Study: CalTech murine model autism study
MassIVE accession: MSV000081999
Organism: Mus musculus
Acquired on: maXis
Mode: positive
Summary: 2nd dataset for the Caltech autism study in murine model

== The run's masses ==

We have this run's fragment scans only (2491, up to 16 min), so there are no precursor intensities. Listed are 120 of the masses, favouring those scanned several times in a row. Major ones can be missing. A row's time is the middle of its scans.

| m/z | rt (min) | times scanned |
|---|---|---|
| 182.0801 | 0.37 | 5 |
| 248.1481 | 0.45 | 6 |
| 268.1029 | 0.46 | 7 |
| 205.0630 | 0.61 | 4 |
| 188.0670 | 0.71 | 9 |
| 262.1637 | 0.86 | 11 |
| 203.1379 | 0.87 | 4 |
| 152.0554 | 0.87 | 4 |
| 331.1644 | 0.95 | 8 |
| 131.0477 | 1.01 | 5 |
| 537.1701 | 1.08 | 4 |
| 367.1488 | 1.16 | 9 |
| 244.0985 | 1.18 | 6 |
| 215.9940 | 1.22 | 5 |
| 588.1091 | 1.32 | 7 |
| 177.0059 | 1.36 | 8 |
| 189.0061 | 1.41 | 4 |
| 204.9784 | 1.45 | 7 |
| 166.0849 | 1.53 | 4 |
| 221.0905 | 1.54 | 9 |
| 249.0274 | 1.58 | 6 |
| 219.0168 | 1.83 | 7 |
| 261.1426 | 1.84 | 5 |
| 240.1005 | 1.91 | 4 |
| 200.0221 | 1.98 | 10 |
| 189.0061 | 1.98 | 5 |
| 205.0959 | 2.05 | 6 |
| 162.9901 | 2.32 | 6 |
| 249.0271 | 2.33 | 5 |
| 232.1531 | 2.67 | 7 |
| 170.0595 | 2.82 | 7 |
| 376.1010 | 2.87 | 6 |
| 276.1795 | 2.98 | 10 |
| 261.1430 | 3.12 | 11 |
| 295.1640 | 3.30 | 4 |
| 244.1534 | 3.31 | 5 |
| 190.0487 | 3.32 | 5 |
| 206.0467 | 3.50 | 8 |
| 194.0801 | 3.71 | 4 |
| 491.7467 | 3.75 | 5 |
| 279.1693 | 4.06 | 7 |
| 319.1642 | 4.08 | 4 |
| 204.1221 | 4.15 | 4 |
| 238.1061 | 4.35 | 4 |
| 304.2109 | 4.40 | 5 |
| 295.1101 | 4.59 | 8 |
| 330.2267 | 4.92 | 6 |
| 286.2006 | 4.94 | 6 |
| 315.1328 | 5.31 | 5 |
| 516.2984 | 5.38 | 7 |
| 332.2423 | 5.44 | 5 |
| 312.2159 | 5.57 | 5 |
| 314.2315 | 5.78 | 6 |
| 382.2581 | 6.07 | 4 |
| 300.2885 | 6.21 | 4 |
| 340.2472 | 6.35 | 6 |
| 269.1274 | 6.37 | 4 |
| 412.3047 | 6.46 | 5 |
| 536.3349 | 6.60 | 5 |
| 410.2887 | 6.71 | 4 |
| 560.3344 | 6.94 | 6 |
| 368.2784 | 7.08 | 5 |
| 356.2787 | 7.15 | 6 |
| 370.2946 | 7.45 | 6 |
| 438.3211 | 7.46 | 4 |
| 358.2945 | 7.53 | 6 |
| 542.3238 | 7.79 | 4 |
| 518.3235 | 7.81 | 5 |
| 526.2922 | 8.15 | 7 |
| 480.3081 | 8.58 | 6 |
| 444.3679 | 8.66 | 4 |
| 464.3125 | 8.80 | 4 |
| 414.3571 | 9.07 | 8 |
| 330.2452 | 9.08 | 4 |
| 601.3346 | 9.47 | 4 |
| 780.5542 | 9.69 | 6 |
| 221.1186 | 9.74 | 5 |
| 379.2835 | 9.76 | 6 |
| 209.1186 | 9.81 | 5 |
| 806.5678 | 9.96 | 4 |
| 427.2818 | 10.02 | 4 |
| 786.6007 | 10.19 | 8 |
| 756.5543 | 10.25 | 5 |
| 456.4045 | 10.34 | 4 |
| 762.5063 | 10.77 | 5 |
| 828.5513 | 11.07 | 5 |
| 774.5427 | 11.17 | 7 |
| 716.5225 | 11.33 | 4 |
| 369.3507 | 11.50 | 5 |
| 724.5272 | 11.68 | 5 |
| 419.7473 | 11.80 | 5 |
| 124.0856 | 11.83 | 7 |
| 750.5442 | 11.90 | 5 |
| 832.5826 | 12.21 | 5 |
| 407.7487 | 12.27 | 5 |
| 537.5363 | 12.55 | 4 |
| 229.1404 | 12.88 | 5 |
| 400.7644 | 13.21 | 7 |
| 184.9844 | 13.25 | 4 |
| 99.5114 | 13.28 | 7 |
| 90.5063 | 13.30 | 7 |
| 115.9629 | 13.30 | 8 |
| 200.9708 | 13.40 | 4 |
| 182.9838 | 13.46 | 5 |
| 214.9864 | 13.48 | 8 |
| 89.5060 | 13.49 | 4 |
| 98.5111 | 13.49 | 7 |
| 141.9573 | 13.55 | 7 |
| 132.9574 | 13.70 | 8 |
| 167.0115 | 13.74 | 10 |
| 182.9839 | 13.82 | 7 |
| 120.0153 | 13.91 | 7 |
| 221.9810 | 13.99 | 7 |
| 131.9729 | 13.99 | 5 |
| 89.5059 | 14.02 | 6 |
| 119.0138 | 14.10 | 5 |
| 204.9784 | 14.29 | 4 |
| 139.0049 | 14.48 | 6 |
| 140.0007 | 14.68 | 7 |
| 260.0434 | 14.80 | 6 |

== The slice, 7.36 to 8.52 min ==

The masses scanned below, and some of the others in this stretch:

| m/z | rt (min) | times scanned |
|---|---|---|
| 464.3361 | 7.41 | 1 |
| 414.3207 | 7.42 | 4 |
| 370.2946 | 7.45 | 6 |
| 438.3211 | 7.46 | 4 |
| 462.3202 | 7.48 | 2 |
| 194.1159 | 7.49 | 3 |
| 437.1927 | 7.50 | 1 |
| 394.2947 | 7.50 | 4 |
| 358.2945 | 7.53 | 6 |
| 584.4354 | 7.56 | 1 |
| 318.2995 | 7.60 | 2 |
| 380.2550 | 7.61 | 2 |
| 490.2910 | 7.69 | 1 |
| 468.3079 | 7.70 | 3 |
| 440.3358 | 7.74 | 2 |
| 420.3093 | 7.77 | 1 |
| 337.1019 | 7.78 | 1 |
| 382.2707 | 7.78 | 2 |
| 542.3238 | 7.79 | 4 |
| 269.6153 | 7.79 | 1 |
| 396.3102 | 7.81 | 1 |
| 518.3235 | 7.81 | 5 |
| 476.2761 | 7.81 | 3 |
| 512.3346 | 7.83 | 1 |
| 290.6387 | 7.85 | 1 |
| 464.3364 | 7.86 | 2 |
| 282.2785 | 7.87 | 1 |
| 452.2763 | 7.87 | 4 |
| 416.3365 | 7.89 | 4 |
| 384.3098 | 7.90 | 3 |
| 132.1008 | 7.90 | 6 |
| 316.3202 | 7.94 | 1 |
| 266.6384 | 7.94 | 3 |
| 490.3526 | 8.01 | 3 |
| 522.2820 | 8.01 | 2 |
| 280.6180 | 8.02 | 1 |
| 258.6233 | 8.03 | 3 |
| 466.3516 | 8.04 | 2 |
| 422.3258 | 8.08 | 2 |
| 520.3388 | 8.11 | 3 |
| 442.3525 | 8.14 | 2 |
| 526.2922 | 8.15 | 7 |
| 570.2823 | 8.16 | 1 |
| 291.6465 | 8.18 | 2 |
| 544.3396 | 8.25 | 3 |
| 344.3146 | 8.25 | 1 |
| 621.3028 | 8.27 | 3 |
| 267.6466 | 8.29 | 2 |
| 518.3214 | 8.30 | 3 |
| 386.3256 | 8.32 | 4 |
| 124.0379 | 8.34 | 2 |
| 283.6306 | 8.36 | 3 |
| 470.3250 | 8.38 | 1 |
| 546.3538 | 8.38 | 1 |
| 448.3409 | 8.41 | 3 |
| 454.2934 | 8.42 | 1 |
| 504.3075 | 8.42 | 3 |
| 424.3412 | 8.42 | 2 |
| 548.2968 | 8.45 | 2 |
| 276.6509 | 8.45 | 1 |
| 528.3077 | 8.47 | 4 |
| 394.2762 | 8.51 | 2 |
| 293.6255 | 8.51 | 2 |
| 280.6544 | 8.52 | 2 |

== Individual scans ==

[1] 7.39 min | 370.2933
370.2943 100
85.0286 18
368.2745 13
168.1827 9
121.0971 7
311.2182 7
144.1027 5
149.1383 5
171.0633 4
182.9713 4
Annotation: Best ion formula, uncertain: C21H40NO4+.

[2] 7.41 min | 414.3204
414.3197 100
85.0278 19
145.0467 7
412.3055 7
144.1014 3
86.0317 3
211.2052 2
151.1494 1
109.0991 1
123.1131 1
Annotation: CAR 16:1;O, C23H43NO5, [M+H]+; acylcarnitine by its class-specific fragments. Only the carbons, unsaturation and extra oxygens of the chain are known.
Annotated peaks: 414.3197 precursor | 211.2052 C14H27O+ | 144.1014 C7H14NO2+ | 109.0991 C8H13+ | 85.0278 C4H5O2+

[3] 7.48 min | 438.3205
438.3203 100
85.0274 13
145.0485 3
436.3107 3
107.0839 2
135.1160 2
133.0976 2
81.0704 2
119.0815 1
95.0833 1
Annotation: Best ion formula, uncertain: C25H44NO5+.
Annotated peaks: 438.3203 precursor | 145.0485 C6H9O4+ | 135.1160 C10H15+ | 107.0839 C8H11+ | 85.0274 C4H5O2+ | 81.0704 C6H9+

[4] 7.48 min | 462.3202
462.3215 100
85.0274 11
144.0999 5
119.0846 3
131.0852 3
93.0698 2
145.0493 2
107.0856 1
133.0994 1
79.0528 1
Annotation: Best ion formula, uncertain: C27H44NO5+.
Annotated peaks: 462.3215 precursor | 145.0493 C6H9O4+ | 144.0999 C7H14NO2+ | 133.0994 C10H13+ | 131.0852 C10H11+ | 119.0846 C9H11+ | 107.0856 C8H11+ | 93.0698 C7H9+ | 85.0274 C4H5O2+ | 79.0528 C6H7+

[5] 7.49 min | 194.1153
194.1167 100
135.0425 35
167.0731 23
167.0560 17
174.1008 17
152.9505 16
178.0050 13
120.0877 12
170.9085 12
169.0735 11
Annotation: Best ion formula, uncertain: C11H16NO2+. A better scan would help confirm this. Much of the strong signal is not assigned to this ion.

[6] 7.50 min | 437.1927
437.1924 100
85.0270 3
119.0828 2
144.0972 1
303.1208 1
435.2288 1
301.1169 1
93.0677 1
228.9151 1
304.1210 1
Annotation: Best ion formula, uncertain: C24H30NaO6+.
Annotated peaks: 437.1924 precursor | 301.1169 C19H18NaO2+ | 85.0270 C4H5O2+
Ranked candidates for C24H30O6 [M+Na]+: 0.25 COc1c(O)cc2oc3cc(O)c(CCC(C)C)c(O)c3c(=O)c2c1CCC(C)C | 0.03 COc1c(O)cc2oc3cc(O)cc(O)c3c(=O)c2c1CCC(C)CCCC(C)C | 0.72 other

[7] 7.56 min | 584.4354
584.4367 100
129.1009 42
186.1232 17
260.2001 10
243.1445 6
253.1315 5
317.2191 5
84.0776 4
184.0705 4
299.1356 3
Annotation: C30H58N5O6+; most likely C30H57N5O6 as [M+H]+. No structure assigned. A better scan would help confirm this.
Annotated peaks: 584.4367 precursor | 317.2191 C19H29N2O2+ | 260.2001 C17H26NO+ | 253.1315 C16H17N2O+ | 243.1445 C10H19N4O3+ | 186.1232 C8H16N3O2+ | 184.0705 C7H10N3O3+ | 129.1009 C6H13N2O+

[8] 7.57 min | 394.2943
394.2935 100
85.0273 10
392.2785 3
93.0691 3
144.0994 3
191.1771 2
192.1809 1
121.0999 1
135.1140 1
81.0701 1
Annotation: Composition C23H40NO4+; not identified further.
Annotated peaks: 394.2935 precursor | 191.1771 C14H23+ | 121.0999 C9H13+ | 93.0691 C7H9+ | 85.0273 C4H5O2+ | 81.0701 C6H9+

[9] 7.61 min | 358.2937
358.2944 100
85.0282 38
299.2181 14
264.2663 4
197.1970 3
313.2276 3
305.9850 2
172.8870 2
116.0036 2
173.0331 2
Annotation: Best ion formula, uncertain: C20H40NO4+.
Annotated peaks: 358.2944 precursor | 299.2181 C17H31O4+ | 264.2663 C18H34N+ | 85.0282 C4H5O2+

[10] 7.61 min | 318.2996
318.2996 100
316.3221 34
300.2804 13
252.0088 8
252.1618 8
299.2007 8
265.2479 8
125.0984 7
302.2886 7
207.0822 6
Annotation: Best ion formula, uncertain: C18H40NO3+.

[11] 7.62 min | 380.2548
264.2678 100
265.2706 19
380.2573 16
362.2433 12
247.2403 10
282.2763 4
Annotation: Composition C18H39NO5P+; not identified further.

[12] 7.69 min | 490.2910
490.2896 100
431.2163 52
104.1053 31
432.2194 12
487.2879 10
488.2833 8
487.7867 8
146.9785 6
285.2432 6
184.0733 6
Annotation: [M+Na]+ of LPC 14:0, C22H46NO7P.
Annotated peaks: 490.2896 precursor | 431.2163 C19H37NaO7P+ | 104.1053 C5H14NO+

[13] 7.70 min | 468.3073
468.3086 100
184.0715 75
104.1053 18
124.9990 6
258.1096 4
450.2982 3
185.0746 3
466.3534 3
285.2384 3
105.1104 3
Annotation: Comes out with scan 12, and together they fit one molecule, C22H46NO7P, as [M+Na]+ there and [M+H]+ here. Lipid: LPC 14:0 (C22H46NO7P, [M+H]+). Branching and the place of the chain on the backbone are not determined.
Annotated peaks: 468.3086 precursor | 450.2982 C22H45NO6P+ | 258.1096 C8H21NO6P+ | 184.0715 C5H15NO4P+ | 124.9990 C2H6O4P+ | 104.1053 C5H14NO+

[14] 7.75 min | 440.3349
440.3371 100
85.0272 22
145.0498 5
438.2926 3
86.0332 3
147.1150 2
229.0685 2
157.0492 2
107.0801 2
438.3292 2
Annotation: [M+H]+ of CAR 18:2;O, C25H45NO5 (rule-based lipid annotation). Only the carbons, unsaturation and extra oxygens of the chain are known.
Annotated peaks: 440.3371 precursor | 157.0492 C7H9O4+ | 147.1150 C11H15+ | 145.0498 C6H9O4+ | 85.0272 C4H5O2+

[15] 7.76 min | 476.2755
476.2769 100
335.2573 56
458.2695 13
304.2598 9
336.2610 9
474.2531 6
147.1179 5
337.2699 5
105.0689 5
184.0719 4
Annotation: Best ion formula, uncertain: C23H43NO7P+. Class: Glycerophospholipids.
Annotated peaks: 476.2769 precursor | 337.2699 C21H37O3+ | 335.2573 C21H35O3+ | 304.2598 C20H34NO+ | 184.0719 C5H15NO4P+ | 105.0689 C8H9+

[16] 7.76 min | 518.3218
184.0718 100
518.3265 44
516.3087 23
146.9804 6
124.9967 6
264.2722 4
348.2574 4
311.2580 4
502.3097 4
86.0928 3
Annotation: C26H49NO7P+; most likely C26H48NO7P as [M+H]+. No structure assigned. Class: Glycerophospholipids.
Annotated peaks: 518.3265 precursor | 311.2580 C19H35O3+ | 184.0718 C5H15NO4P+

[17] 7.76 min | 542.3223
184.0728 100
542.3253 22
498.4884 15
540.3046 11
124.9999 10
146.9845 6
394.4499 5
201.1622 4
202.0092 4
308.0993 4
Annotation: C28H49NO7P+; most likely C28H48NO7P as [M+H]+. No structure assigned.
Annotated peaks: 542.3253 precursor | 202.0092 C3H9NO7P+ | 201.1622 C15H21+ | 146.9845 C4H4O4P+ | 124.9999 C2H6O4P+

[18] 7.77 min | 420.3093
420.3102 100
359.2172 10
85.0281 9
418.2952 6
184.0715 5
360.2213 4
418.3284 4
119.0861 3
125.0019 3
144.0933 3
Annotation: Small ions: 85.0281 C4H5O2+. Tentative formulas, best first: C25H42NO4+ 0.19. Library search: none.

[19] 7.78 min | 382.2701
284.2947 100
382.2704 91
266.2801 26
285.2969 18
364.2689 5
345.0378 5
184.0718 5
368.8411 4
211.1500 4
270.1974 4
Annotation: Tentatively the lipid SPBP 18:0;O2 (C18H40NO5P, [M+H]+).
Annotated peaks: 382.2704 precursor | 284.2947 C18H38NO+ | 184.0718 C5H15NO4P+

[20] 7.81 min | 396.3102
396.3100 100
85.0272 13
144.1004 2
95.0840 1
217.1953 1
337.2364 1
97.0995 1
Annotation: CAR 16:2, C23H41NO4, [M+H]+; acylcarnitine by its class-specific fragments.
Annotated peaks: 396.3100 precursor | 337.2364 C20H33O4+ | 217.1953 C16H25+ | 144.1004 C7H14NO2+ | 97.0995 C7H13+ | 95.0840 C7H11+ | 85.0272 C4H5O2+

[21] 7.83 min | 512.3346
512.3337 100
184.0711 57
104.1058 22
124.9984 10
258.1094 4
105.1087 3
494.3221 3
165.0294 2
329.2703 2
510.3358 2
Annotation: Tentatively the lipid LPC 16:0;O (C24H50NO8P, [M+H]+).
Annotated peaks: 512.3337 precursor | 494.3221 C24H49NO7P+ | 184.0711 C5H15NO4P+ | 165.0294 C5H10O4P+ | 124.9984 C2H6O4P+ | 104.1058 C5H14NO+

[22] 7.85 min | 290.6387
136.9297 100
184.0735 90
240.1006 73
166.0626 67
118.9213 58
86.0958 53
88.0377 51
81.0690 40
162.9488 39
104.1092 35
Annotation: Small ions: 88.0377 C3H6NO2+, 86.0958 C5H12N+, 81.0690 C6H9+. No formula scored well. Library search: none.

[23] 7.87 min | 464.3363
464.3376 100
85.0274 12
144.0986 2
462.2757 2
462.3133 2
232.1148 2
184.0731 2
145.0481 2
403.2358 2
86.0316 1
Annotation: Best ion formula, uncertain: C27H46NO5+.
Annotated peaks: 464.3376 precursor | 232.1148 C10H18NO5+ | 145.0481 C6H9O4+ | 85.0274 C4H5O2+

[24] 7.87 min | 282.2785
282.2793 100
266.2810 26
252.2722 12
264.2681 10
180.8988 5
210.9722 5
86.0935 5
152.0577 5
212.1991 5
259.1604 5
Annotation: C18H36NO+; most likely C18H35NO as [M+H]+. No structure assigned.

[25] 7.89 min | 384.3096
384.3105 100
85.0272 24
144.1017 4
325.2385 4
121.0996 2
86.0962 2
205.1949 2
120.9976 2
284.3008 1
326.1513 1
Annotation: CAR 15:1, C22H41NO4, [M+H]+; acylcarnitine by its class-specific fragments.
Annotated peaks: 384.3105 precursor | 205.1949 C15H25+ | 144.1017 C7H14NO2+ | 121.0996 C9H13+ | 86.0962 C5H12N+ | 85.0272 C4H5O2+

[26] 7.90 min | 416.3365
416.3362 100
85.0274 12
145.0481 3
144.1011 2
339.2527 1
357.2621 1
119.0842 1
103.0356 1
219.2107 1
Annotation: CAR 16:0;O, C23H45NO5, [M+H]+; acylcarnitine by its class-specific fragments.
Annotated peaks: 416.3362 precursor | 357.2621 C20H37O5+ | 339.2527 C20H35O4+ | 219.2107 C16H27+ | 145.0481 C6H9O4+ | 144.1011 C7H14NO2+ | 119.0842 C9H11+ | 85.0274 C4H5O2+

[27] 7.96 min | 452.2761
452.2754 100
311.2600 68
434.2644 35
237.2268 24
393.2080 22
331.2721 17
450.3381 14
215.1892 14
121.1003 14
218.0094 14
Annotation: Best ion formula, uncertain: C21H43NO7P+.

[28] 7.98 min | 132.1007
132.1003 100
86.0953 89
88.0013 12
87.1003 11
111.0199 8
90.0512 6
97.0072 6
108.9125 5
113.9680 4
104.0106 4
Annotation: C6H14NO2+; most likely C6H13NO2 as [M+H]+. No structure assigned. A better scan would help confirm this.
Annotated peaks: 132.1003 precursor | 86.0953 C5H12N+
Ranked candidates for C6H13NO2 [M+H]+: 0.47 Leucine, CC(C)CC(N)C(=O)O | 0.06 Isoleucine, CCC(C)C(N)C(=O)O | 0.47 other

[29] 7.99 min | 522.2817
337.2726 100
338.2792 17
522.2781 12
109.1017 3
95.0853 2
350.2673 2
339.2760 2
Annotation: Tentatively the lipid LPS 18:2 (C24H44NO9P, [M+H]+).
Annotated peaks: 522.2781 precursor | 338.2792 C17H41NO3P+ | 337.2726 C21H37O3+

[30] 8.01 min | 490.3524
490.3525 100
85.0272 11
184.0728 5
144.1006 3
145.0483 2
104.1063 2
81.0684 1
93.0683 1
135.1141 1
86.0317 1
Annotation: Tentative formulas, best first: C29H48NO5+ 0.70. Under C29H48NO5+: assigned product ions: 145.0483 C6H9O4+, 144.1006 C7H14NO2+, 104.1063 C5H14NO+, 93.0683 C7H9+, 85.0272 C4H5O2+, 81.0684 C6H9+. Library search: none.

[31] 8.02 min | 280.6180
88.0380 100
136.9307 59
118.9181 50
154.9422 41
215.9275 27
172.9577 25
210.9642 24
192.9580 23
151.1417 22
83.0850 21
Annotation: No formula scored well. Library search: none.

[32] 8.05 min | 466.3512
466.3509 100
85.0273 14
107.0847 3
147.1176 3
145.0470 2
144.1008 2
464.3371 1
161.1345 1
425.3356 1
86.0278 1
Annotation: Fragments are those of a acylcarnitine. Mass fits CAR 20:3;O, C27H47NO5, as [M+H]+. The places of the oxygens and of any double bond are not determined.
Annotated peaks: 466.3509 precursor | 144.1008 C7H14NO2+ | 107.0847 C8H11+ | 85.0273 C4H5O2+

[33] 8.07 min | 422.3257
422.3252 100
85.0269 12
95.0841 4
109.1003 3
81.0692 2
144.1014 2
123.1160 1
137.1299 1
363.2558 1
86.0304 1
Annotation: Composition C25H44NO4+; not identified further.
Annotated peaks: 422.3252 precursor | 144.1014 C7H14NO2+ | 123.1160 C9H15+ | 109.1003 C8H13+ | 95.0841 C7H11+ | 85.0269 C4H5O2+ | 81.0692 C6H9+

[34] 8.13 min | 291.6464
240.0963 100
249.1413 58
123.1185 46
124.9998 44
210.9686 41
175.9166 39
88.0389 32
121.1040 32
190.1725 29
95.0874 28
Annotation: Small ions: 88.0389 C3H6NO2+. No formula scored well. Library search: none.

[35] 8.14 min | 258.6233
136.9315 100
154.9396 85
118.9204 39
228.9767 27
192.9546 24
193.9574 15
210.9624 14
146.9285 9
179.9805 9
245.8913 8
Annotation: Likely inorganic or metal-containing ion.

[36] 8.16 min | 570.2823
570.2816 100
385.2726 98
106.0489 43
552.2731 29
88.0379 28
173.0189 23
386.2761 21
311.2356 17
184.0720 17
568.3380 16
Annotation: Tentative: LPS 22:6 (C28H44NO9P, [M+H]+). Double-bond position and branching are not determined.
Annotated peaks: 570.2816 precursor | 385.2726 C25H37O3+ | 311.2356 C22H31O+ | 173.0189 C3H10O6P+ | 106.0489 C3H8NO3+

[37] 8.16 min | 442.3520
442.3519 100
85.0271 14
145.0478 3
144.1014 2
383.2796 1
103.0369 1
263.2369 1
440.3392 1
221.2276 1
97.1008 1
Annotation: Fragments are those of a acylcarnitine. Mass fits CAR 18:1;O, C25H47NO5, as [M+H]+. The places of the oxygens and of any double bond are not determined.
Annotated peaks: 442.3519 precursor | 383.2796 C22H39O5+ | 263.2369 C18H31O+ | 145.0478 C6H9O4+ | 144.1014 C7H14NO2+ | 97.1008 C7H13+ | 85.0271 C4H5O2+

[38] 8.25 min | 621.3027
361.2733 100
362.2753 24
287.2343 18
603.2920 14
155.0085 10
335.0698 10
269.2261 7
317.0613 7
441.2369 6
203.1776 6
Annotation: Likely the lipid LPI 20:4 (C29H49O12P, [M+H]+).
Annotated peaks: 603.2920 C29H48O11P+ | 441.2369 C23H38O6P+ | 361.2733 C23H37O3+ | 287.2343 C20H31O+ | 269.2261 C20H29+ | 203.1776 C15H23+ | 155.0085 C3H8O5P+

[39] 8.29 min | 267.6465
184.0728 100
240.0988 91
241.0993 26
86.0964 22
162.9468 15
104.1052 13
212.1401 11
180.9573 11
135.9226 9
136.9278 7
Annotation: No formula scored well. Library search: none.

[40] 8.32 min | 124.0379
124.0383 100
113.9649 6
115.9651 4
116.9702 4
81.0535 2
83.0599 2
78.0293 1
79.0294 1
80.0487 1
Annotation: Best ion formula, uncertain: C6H6NO2+. A better scan would help confirm this.

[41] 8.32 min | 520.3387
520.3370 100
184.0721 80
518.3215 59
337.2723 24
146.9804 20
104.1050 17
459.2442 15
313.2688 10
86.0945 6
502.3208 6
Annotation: C26H51NO7P+; most likely C26H50NO7P as [M+H]+. No structure assigned. Class: Glycerophospholipids.
Annotated peaks: 520.3370 precursor | 337.2723 C21H37O3+ | 184.0721 C5H15NO4P+ | 104.1050 C5H14NO+ | 86.0945 C5H12N+

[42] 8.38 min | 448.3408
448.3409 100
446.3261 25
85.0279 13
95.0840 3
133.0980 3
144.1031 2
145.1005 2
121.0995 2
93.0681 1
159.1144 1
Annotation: Composition C27H46NO4+; not identified further.

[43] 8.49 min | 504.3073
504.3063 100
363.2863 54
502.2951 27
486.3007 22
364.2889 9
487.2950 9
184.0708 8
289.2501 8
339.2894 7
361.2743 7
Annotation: Best ion formula, uncertain: C25H47NO7P+.
Annotated peaks: 504.3063 precursor | 363.2863 C23H39O3+ | 361.2743 C23H37O3+ | 289.2501 C20H33O+ | 184.0708 C5H15NO4P+

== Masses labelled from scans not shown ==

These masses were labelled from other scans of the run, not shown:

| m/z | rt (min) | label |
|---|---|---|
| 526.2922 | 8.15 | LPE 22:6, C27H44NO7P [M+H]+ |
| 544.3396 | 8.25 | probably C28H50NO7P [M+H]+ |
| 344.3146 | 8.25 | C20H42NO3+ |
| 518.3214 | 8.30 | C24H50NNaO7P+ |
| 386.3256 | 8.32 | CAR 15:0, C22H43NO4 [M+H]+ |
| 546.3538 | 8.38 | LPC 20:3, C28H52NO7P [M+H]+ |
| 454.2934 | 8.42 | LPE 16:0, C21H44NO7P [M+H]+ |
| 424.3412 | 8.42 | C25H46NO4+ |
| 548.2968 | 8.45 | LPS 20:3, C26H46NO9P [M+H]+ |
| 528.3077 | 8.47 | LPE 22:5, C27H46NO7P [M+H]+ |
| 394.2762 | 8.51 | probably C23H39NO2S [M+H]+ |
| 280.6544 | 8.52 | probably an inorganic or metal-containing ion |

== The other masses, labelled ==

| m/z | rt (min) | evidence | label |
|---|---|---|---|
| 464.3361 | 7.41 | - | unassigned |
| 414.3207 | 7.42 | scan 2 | CAR 16:1;O, C23H43NO5 [M+H]+ |
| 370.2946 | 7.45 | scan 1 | tentatively C21H40NO4+ |
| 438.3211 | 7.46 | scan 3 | tentatively C25H44NO5+ |
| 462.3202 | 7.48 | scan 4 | tentatively C27H44NO5+ |
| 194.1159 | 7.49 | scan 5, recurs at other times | tentatively C11H16NO2+ (the spectrum may be mixed) (perhaps background, or a peak's tail) |
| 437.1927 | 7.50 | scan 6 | tentatively C24H30NaO6+ |
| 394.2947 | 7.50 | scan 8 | C23H40NO4+ |
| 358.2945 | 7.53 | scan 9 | tentatively C20H40NO4+ |
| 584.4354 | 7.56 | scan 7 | probably C30H57N5O6 [M+H]+ |
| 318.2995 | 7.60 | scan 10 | tentatively C18H40NO3+ |
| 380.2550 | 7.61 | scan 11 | probably C18H39NO5P+ |
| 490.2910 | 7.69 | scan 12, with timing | probably [M+Na]+ of the molecule that gives 468.3079 (LPC 14:0) |
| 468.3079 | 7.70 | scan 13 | LPC 14:0, C22H46NO7P [M+H]+ |
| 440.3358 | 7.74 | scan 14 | CAR 18:2;O, C25H45NO5 [M+H]+ |
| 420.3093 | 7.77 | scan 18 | unassigned |
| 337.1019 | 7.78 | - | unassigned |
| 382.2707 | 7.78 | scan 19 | tentatively SPBP 18:0;O2, C18H40NO5P [M+H]+ |
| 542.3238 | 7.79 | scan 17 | probably C28H48NO7P [M+H]+ |
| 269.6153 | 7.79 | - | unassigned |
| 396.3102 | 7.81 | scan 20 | CAR 16:2, C23H41NO4 [M+H]+ |
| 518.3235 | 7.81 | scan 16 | probably C26H48NO7P [M+H]+ |
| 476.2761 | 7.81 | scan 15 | tentatively C23H43NO7P+ |
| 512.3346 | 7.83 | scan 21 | tentatively LPC 16:0;O, C24H50NO8P [M+H]+ |
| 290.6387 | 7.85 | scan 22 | unassigned |
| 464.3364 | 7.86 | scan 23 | tentatively C27H46NO5+ |
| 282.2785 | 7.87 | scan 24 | probably C18H35NO [M+H]+ |
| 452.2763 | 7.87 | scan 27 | tentatively C21H43NO7P+ |
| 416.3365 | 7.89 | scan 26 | CAR 16:0;O, C23H45NO5 [M+H]+ |
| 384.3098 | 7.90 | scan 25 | CAR 15:1, C22H41NO4 [M+H]+ |
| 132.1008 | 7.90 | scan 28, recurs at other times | probably C6H13NO2 [M+H]+ (perhaps background, or a peak's tail) |
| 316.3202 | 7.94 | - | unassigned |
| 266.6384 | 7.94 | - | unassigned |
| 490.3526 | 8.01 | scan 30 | unassigned |
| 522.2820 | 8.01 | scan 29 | tentatively LPS 18:2, C24H44NO9P [M+H]+ |
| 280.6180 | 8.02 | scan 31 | unassigned |
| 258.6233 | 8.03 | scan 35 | probably an inorganic or metal-containing ion |
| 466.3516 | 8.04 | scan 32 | CAR 20:3;O, C27H47NO5 [M+H]+ |
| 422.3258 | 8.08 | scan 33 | C25H44NO4+ |
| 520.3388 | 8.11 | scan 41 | probably C26H50NO7P [M+H]+ |
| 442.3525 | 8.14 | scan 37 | CAR 18:1;O, C25H47NO5 [M+H]+ |
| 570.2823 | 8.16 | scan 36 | tentatively LPS 22:6 or an isomer, C28H44NO9P [M+H]+ |
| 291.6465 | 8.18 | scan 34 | unassigned |
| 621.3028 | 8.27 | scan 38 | likely LPI 20:4, C29H49O12P [M+H]+ |
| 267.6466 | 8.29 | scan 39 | unassigned |
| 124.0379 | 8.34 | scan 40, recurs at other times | tentatively C6H6NO2+ (perhaps background, or a peak's tail) |
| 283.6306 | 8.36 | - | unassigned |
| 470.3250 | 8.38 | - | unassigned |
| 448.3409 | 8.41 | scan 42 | probably C27H46NO4+ |
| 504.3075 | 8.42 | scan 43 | tentatively C25H47NO7P+ |
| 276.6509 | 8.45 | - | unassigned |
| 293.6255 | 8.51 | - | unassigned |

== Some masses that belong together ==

- At 7.70 min, 2 masses probably come from one molecule, LPC 14:0 (C22H46NO7P): 468.3079 [M+H]+ and 490.2910 [M+Na]+.